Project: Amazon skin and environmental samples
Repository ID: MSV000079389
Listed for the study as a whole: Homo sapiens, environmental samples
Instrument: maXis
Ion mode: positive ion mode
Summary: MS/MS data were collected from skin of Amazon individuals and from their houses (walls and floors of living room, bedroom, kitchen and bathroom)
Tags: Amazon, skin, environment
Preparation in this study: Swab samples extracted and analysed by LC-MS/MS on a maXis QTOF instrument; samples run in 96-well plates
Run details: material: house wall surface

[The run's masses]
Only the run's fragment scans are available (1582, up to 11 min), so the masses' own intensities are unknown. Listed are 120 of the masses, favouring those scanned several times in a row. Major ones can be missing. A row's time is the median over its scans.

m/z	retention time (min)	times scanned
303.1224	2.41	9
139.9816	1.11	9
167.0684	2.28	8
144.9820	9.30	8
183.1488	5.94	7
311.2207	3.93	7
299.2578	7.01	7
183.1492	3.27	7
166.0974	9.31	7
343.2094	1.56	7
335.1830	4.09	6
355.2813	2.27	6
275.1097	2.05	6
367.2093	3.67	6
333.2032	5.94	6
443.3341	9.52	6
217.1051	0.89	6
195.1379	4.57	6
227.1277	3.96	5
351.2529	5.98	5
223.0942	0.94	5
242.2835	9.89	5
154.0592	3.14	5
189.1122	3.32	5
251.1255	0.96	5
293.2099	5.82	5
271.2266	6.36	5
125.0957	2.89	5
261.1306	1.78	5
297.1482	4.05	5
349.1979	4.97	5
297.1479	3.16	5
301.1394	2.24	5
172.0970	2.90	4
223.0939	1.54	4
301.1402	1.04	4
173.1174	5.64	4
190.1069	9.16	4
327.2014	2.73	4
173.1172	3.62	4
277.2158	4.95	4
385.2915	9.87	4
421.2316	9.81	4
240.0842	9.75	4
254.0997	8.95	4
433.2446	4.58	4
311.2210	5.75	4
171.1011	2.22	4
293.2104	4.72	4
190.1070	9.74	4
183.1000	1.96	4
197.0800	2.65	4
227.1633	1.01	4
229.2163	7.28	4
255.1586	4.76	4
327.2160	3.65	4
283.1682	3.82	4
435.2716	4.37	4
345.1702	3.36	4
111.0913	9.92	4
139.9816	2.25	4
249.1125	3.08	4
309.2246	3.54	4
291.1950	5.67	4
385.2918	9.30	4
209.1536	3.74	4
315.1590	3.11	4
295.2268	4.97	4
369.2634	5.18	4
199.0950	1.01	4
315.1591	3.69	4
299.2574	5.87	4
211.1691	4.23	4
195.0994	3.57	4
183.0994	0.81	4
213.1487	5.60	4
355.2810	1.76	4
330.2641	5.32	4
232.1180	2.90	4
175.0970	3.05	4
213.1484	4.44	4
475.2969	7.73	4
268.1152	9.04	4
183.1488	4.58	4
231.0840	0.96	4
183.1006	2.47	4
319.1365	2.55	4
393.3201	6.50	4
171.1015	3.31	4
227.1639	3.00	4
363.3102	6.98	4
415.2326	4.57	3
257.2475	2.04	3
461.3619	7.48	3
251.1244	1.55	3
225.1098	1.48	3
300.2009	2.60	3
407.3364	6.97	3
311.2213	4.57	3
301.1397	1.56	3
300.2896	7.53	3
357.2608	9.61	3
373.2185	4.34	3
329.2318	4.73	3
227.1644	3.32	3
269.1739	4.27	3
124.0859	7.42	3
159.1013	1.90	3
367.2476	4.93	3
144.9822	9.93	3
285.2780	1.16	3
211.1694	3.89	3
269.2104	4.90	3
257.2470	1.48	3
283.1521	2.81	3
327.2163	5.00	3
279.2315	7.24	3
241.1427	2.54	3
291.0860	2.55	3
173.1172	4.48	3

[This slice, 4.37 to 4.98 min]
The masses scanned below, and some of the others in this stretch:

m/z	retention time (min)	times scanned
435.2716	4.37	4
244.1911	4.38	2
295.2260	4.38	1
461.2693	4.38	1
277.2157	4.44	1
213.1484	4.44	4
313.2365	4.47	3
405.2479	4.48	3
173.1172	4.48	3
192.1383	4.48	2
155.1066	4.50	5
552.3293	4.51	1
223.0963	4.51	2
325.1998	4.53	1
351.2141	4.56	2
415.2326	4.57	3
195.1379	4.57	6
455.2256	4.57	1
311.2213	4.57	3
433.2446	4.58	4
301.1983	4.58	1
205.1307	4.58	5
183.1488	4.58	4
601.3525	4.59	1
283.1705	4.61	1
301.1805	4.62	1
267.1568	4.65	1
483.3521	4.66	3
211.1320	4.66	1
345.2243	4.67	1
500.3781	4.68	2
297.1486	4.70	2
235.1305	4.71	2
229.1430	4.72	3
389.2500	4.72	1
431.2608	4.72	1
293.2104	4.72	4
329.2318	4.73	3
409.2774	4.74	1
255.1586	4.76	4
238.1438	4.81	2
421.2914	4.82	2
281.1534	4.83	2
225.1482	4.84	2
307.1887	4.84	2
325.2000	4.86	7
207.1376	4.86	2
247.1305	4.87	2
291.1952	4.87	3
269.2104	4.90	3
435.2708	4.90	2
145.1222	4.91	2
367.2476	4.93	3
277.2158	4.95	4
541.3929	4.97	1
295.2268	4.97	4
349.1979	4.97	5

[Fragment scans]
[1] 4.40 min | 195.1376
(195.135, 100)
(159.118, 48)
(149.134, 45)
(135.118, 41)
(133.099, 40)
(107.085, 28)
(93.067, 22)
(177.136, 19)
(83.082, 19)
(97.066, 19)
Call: Fragments with one fitting formula: 107.085 C8H11+.

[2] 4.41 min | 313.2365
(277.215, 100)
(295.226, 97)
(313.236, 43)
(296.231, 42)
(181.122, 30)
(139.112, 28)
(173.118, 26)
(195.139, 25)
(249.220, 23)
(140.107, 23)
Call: Tentative composition C18H33O4+.

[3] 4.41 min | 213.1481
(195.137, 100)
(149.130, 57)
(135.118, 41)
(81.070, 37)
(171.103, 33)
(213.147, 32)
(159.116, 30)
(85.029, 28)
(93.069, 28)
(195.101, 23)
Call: The ion is C12H21O3+.

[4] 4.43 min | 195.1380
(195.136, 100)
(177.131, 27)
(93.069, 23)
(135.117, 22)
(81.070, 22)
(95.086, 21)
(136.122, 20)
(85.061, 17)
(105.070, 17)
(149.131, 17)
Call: Losses from the precursor: CH2O2 to 149.131, C2H4O2 to 135.117. Fragments with one fitting formula: 135.117 C10H15+, 105.070 C8H9+, 95.086 C7H11+, 81.070 C6H9+.

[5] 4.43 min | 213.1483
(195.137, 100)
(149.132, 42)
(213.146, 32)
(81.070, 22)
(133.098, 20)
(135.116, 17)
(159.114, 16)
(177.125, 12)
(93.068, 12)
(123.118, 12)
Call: C12H21O3+; most likely C12H20O3 as [M+H]+. No structure assigned. This scan alone may not settle the call.
Assigned peaks:
81.070 = C6H9+
135.116 = C10H15+
149.132 = C11H17+
195.137 = C12H19O2+

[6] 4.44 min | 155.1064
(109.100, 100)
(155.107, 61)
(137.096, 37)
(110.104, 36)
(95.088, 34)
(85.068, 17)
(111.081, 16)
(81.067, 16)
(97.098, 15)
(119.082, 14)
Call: The ion is C9H15O2+. This scan alone may not settle the call.

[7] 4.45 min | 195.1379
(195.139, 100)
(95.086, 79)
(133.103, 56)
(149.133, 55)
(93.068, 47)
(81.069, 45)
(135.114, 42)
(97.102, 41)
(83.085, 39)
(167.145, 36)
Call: The ion is C12H19O2+.

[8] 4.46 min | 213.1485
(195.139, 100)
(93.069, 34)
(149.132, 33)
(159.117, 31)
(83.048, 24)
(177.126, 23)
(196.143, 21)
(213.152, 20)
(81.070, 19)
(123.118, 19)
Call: C12H21O3+; most likely C12H20O3 as [M+H]+. No structure assigned.
Possible structures (probability):
Dodecanedioic acid, O=C(O)CCCCCCCCCCC(=O)O as [M+H-H2O]+: 0.17
oxacyclotridecane-2,9-dione, O=C1CCCCCCC(=O)OCCCC1 as [M+H]+: 0.05
none of these: 0.78
Assigned peaks:
81.070 = C6H9+
83.048 = C5H7O+
93.069 = C7H9+
149.132 = C11H17+
159.117 = C12H15+
195.139 = C12H19O2+

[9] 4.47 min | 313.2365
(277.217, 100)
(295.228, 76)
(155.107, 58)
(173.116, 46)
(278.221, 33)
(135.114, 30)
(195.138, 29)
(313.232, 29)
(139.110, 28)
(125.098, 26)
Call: Tentative composition C18H33O4+.
Assigned peaks:
155.107 = C9H15O2+
173.116 = C9H17O3+
195.138 = C12H19O2+
277.217 = C18H29O2+
295.228 = C18H31O3+

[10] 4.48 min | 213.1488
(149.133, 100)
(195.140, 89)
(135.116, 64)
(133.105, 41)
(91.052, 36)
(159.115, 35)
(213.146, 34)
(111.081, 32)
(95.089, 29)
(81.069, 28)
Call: The ion is C12H21O3+.

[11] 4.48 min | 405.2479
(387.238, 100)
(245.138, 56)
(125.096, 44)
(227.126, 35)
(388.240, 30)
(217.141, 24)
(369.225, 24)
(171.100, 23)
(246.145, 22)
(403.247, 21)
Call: The ion is C20H37O8+. This scan alone may not settle the call.

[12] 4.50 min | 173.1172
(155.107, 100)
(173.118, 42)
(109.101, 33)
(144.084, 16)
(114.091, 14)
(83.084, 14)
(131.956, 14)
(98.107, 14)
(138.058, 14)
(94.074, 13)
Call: C9H17O3+; most likely C9H16O3 as [M+H]+. No structure assigned.
Possible structures for C9H16O3 [M+H]+ (probability):
3-(2-hydroxypropyl)-4,5-dimethyloxolan-2-one, CC(O)CC1C(=O)OC(C)C1C: 0.11
FA 9:1+1O, O=CCCCCCCCC(=O)O: 0.04
3-butyl-3-hydroxy-5-methyloxolan-2-one, CCCCC1(O)CC(C)OC1=O: 0.03
none of these: 0.82
Assigned peaks:
83.084 = C6H11+
109.101 = C8H13+
155.107 = C9H15O2+
173.118 = precursor

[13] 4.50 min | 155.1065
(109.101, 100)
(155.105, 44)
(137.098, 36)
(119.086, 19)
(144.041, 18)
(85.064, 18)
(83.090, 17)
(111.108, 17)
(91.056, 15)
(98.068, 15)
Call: C9H15O2+; most likely C9H14O2 as [M+H]+. No structure assigned.

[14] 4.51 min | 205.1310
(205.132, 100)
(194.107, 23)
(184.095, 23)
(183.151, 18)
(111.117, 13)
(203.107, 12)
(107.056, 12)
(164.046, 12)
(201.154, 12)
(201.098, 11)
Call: The ion is C10H18N2NaO+. This ion alone may not settle the call. Much of the strong signal is not assigned to this ion.

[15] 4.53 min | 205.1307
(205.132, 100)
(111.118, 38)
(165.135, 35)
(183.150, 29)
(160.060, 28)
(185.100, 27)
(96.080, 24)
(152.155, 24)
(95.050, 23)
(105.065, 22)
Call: Tentative composition C10H18N2NaO+. This ion alone may not settle the call. Much of the strong signal is not assigned to this ion.

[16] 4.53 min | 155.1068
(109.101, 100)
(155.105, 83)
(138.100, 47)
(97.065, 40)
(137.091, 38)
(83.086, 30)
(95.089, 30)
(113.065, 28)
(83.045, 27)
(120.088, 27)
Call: The ion is C9H15O2+. Much of the strong signal is not assigned to this ion.

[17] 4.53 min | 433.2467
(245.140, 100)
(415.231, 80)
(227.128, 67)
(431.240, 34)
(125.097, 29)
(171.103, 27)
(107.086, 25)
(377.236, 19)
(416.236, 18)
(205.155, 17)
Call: The ion is C21H37O9+. This scan alone may not settle the call.

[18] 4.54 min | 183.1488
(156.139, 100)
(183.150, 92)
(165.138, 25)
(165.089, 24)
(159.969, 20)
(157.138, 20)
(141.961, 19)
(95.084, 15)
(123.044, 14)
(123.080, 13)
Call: C10H19N2O+; most likely C10H18N2O as [M+H]+. No structure assigned. This scan alone may not settle the call.
Assigned peaks:
123.080 = C8H11O+
156.139 = C9H18NO+
165.138 = C10H17N2+
183.150 = precursor

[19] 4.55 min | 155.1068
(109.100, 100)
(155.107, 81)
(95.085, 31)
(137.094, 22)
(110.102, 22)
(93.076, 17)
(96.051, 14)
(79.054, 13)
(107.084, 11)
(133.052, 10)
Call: C9H15O2+; most likely C9H14O2 as [M+H]+. No structure assigned.
Assigned peaks:
79.054 = C6H7+
95.085 = C7H11+
107.084 = C8H11+
109.100 = C8H13+
155.107 = precursor

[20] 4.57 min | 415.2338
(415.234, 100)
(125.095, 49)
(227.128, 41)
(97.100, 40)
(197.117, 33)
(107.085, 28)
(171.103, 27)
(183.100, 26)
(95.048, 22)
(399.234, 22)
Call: The ion is C21H35O8+. This ion alone may not settle the call.

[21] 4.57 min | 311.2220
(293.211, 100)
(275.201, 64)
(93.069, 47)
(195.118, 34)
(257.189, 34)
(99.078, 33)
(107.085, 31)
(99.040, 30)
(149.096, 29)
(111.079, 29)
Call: C18H31O4+; most likely C18H30O4 as [M+H]+. No structure assigned.

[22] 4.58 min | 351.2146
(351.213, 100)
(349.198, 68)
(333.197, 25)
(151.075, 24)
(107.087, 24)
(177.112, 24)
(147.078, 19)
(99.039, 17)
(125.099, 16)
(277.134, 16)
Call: Unknown.

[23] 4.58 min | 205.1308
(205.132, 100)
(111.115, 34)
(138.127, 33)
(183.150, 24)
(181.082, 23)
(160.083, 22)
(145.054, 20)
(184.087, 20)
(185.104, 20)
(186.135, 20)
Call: Tentative composition C10H18N2NaO+. This ion alone may not settle the call. Much of the strong signal is not assigned to this ion.

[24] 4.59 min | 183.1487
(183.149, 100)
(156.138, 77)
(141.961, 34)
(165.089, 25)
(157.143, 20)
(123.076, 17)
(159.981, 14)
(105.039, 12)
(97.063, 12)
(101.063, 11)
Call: The ion is C10H19N2O+. This scan alone may not settle the call.

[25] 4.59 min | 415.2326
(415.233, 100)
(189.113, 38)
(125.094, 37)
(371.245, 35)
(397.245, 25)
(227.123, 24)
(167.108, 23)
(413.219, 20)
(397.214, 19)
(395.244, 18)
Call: The ion is C21H35O8+. This ion alone may not settle the call. Much of the strong signal is not assigned to this ion.

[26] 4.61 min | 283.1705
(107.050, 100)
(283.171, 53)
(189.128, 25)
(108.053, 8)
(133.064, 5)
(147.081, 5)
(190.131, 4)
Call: The ion is C19H23O2+.
Possible structures for C19H24O3 [M+H-H2O]+ (probability):
Centrolobol, Oc1ccc(CCCCC(O)CCc2ccc(O)cc2)cc1: 0.10
none of these: 0.90
Assigned peaks:
107.050 = C7H7O+
133.064 = C9H9O+
147.081 = C10H11O+
189.128 = C13H17O+
283.171 = precursor

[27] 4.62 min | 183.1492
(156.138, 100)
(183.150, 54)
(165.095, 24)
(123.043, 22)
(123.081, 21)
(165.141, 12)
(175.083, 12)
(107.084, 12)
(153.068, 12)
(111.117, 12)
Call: C10H19N2O+; most likely C10H18N2O as [M+H]+. No structure assigned.

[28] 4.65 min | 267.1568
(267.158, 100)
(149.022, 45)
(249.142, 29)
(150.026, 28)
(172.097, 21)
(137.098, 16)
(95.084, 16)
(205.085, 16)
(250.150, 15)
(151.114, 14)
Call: Tentative composition C13H24NaO4+. This scan alone may not settle the call. Much of the strong signal is not assigned to this ion.

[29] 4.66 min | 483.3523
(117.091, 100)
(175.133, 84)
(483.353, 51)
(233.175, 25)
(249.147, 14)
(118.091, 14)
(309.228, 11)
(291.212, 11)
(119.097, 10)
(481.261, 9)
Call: [M+H]+ of C24H50O9, probably PPG (8), CC(O)COC(C)COC(C)COC(C)COC(C)COC(C)COC(C)COC(C)CO. Class: Organooxygen compounds.
Possible structures for C24H50O9 [M+H]+ (probability):
PPG (8), CC(O)COC(C)COC(C)COC(C)COC(C)COC(C)COC(C)COC(C)CO: 0.85
CC(O)COC(C)COC(C)COC(C)COCC(C)OCC(C)OCC(C)OCC(C)O: 0.04
none of these: 0.11
Assigned peaks:
117.091 = C6H13O2+
175.133 = C9H19O3+
233.175 = C12H25O4+
249.147 = C15H21O3+
309.228 = C15H33O6+
483.353 = precursor

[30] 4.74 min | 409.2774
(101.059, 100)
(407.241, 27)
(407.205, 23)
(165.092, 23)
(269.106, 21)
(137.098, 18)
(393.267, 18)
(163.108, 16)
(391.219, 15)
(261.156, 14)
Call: Fragments with one fitting formula: 165.092 C10H13O2+.

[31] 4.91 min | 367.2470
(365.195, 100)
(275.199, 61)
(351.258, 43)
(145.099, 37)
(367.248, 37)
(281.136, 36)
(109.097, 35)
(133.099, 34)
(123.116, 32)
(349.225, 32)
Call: Fragments with one fitting formula: 123.116 C9H15+.

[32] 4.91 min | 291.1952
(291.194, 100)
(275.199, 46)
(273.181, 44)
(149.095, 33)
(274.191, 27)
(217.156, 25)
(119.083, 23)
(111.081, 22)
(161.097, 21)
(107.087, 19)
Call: The ion is C18H27O3+.

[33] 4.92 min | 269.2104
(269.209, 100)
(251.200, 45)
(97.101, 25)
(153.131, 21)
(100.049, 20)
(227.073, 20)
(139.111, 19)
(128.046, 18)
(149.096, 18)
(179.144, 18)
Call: Tentative composition C16H29O3+. This scan alone may not settle the call. Much of the strong signal is not assigned to this ion.

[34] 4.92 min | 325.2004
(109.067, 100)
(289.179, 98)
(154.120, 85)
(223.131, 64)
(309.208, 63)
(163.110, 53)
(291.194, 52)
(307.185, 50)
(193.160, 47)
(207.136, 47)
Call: Tentative composition C18H29O5+. This scan alone may not settle the call. Much of the strong signal is not assigned to this ion.

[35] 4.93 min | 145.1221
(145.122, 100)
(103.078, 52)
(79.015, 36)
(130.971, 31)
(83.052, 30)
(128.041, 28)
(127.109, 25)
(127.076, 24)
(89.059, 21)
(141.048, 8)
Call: C8H17O2+; most likely C8H16O2 as [M+H]+. No structure assigned.

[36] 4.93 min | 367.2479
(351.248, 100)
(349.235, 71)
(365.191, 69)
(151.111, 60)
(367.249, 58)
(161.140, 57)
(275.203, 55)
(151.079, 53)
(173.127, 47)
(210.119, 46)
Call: Fragments with one fitting formula: 161.140 C6H17N4O+.

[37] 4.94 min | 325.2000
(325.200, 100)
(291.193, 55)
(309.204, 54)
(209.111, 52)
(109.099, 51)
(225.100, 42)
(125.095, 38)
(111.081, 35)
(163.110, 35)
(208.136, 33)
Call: Tentative composition C18H29O5+. This scan alone may not settle the call. Much of the strong signal is not assigned to this ion.

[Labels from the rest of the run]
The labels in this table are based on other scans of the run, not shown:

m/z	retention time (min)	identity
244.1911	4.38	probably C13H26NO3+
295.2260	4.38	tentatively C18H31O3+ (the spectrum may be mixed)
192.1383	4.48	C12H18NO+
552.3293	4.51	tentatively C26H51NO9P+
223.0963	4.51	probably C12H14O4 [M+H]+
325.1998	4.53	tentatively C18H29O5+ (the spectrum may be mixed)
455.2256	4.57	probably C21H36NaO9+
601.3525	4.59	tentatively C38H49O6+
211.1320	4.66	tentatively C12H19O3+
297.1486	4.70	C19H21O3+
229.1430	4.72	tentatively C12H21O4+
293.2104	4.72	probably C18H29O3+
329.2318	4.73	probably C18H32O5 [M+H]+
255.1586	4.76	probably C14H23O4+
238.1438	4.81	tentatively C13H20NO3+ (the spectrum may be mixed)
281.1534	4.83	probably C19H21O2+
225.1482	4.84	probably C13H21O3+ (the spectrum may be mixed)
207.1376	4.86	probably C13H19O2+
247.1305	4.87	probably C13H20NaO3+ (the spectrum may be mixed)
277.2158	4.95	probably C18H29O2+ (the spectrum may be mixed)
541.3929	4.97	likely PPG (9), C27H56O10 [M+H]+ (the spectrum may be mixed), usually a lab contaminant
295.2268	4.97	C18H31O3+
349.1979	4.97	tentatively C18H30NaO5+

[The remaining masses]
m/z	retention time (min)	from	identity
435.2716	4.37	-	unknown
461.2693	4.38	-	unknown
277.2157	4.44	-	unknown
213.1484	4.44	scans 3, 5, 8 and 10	probably C12H20O3 [M+H]+
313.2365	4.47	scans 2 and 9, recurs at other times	tentatively C18H33O4+ (perhaps background, or a peak's tail)
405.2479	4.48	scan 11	probably C20H37O8+
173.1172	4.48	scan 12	probably C9H16O3 [M+H]+
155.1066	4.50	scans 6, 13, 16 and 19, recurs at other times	probably C9H14O2 [M+H]+ (perhaps background, or a peak's tail)
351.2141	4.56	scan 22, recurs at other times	unknown (perhaps background, or a peak's tail)
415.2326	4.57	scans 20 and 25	probably C21H35O8+
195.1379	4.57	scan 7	probably C12H19O2+
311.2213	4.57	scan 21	probably C18H30O4 [M+H]+
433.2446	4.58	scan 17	probably C21H37O9+
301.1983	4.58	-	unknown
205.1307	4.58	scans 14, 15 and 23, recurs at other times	probably C10H18N2NaO+ (the spectrum may be mixed) (perhaps background, or a peak's tail)
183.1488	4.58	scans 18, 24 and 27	probably C10H18N2O [M+H]+
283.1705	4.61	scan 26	C19H23O2+
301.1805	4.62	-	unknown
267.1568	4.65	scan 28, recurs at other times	tentatively C13H24NaO4+ (the spectrum may be mixed) (perhaps background, or a peak's tail)
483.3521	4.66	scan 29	likely PPG (8), C24H50O9 [M+H]+, usually a lab contaminant
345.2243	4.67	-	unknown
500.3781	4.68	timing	probably [M+NH4]+ of the molecule that gives 483.3521 (likely PPG (8)), usually a lab contaminant
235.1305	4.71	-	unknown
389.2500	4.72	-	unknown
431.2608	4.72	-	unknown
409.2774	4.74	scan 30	unknown
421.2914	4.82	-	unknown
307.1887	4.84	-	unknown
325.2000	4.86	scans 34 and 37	tentatively C18H29O5+ (the spectrum may be mixed)
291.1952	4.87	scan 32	probably C18H27O3+
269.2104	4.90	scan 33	tentatively C16H29O3+ (the spectrum may be mixed)
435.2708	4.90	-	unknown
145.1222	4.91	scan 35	probably C8H16O2 [M+H]+
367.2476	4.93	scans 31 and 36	unknown

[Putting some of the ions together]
- At 4.66 min, 2 masses probably come from one molecule, likely PPG (8) (C24H50O9), usually a lab contaminant: 483.3521 [M+H]+ and 500.3781 [M+NH4]+.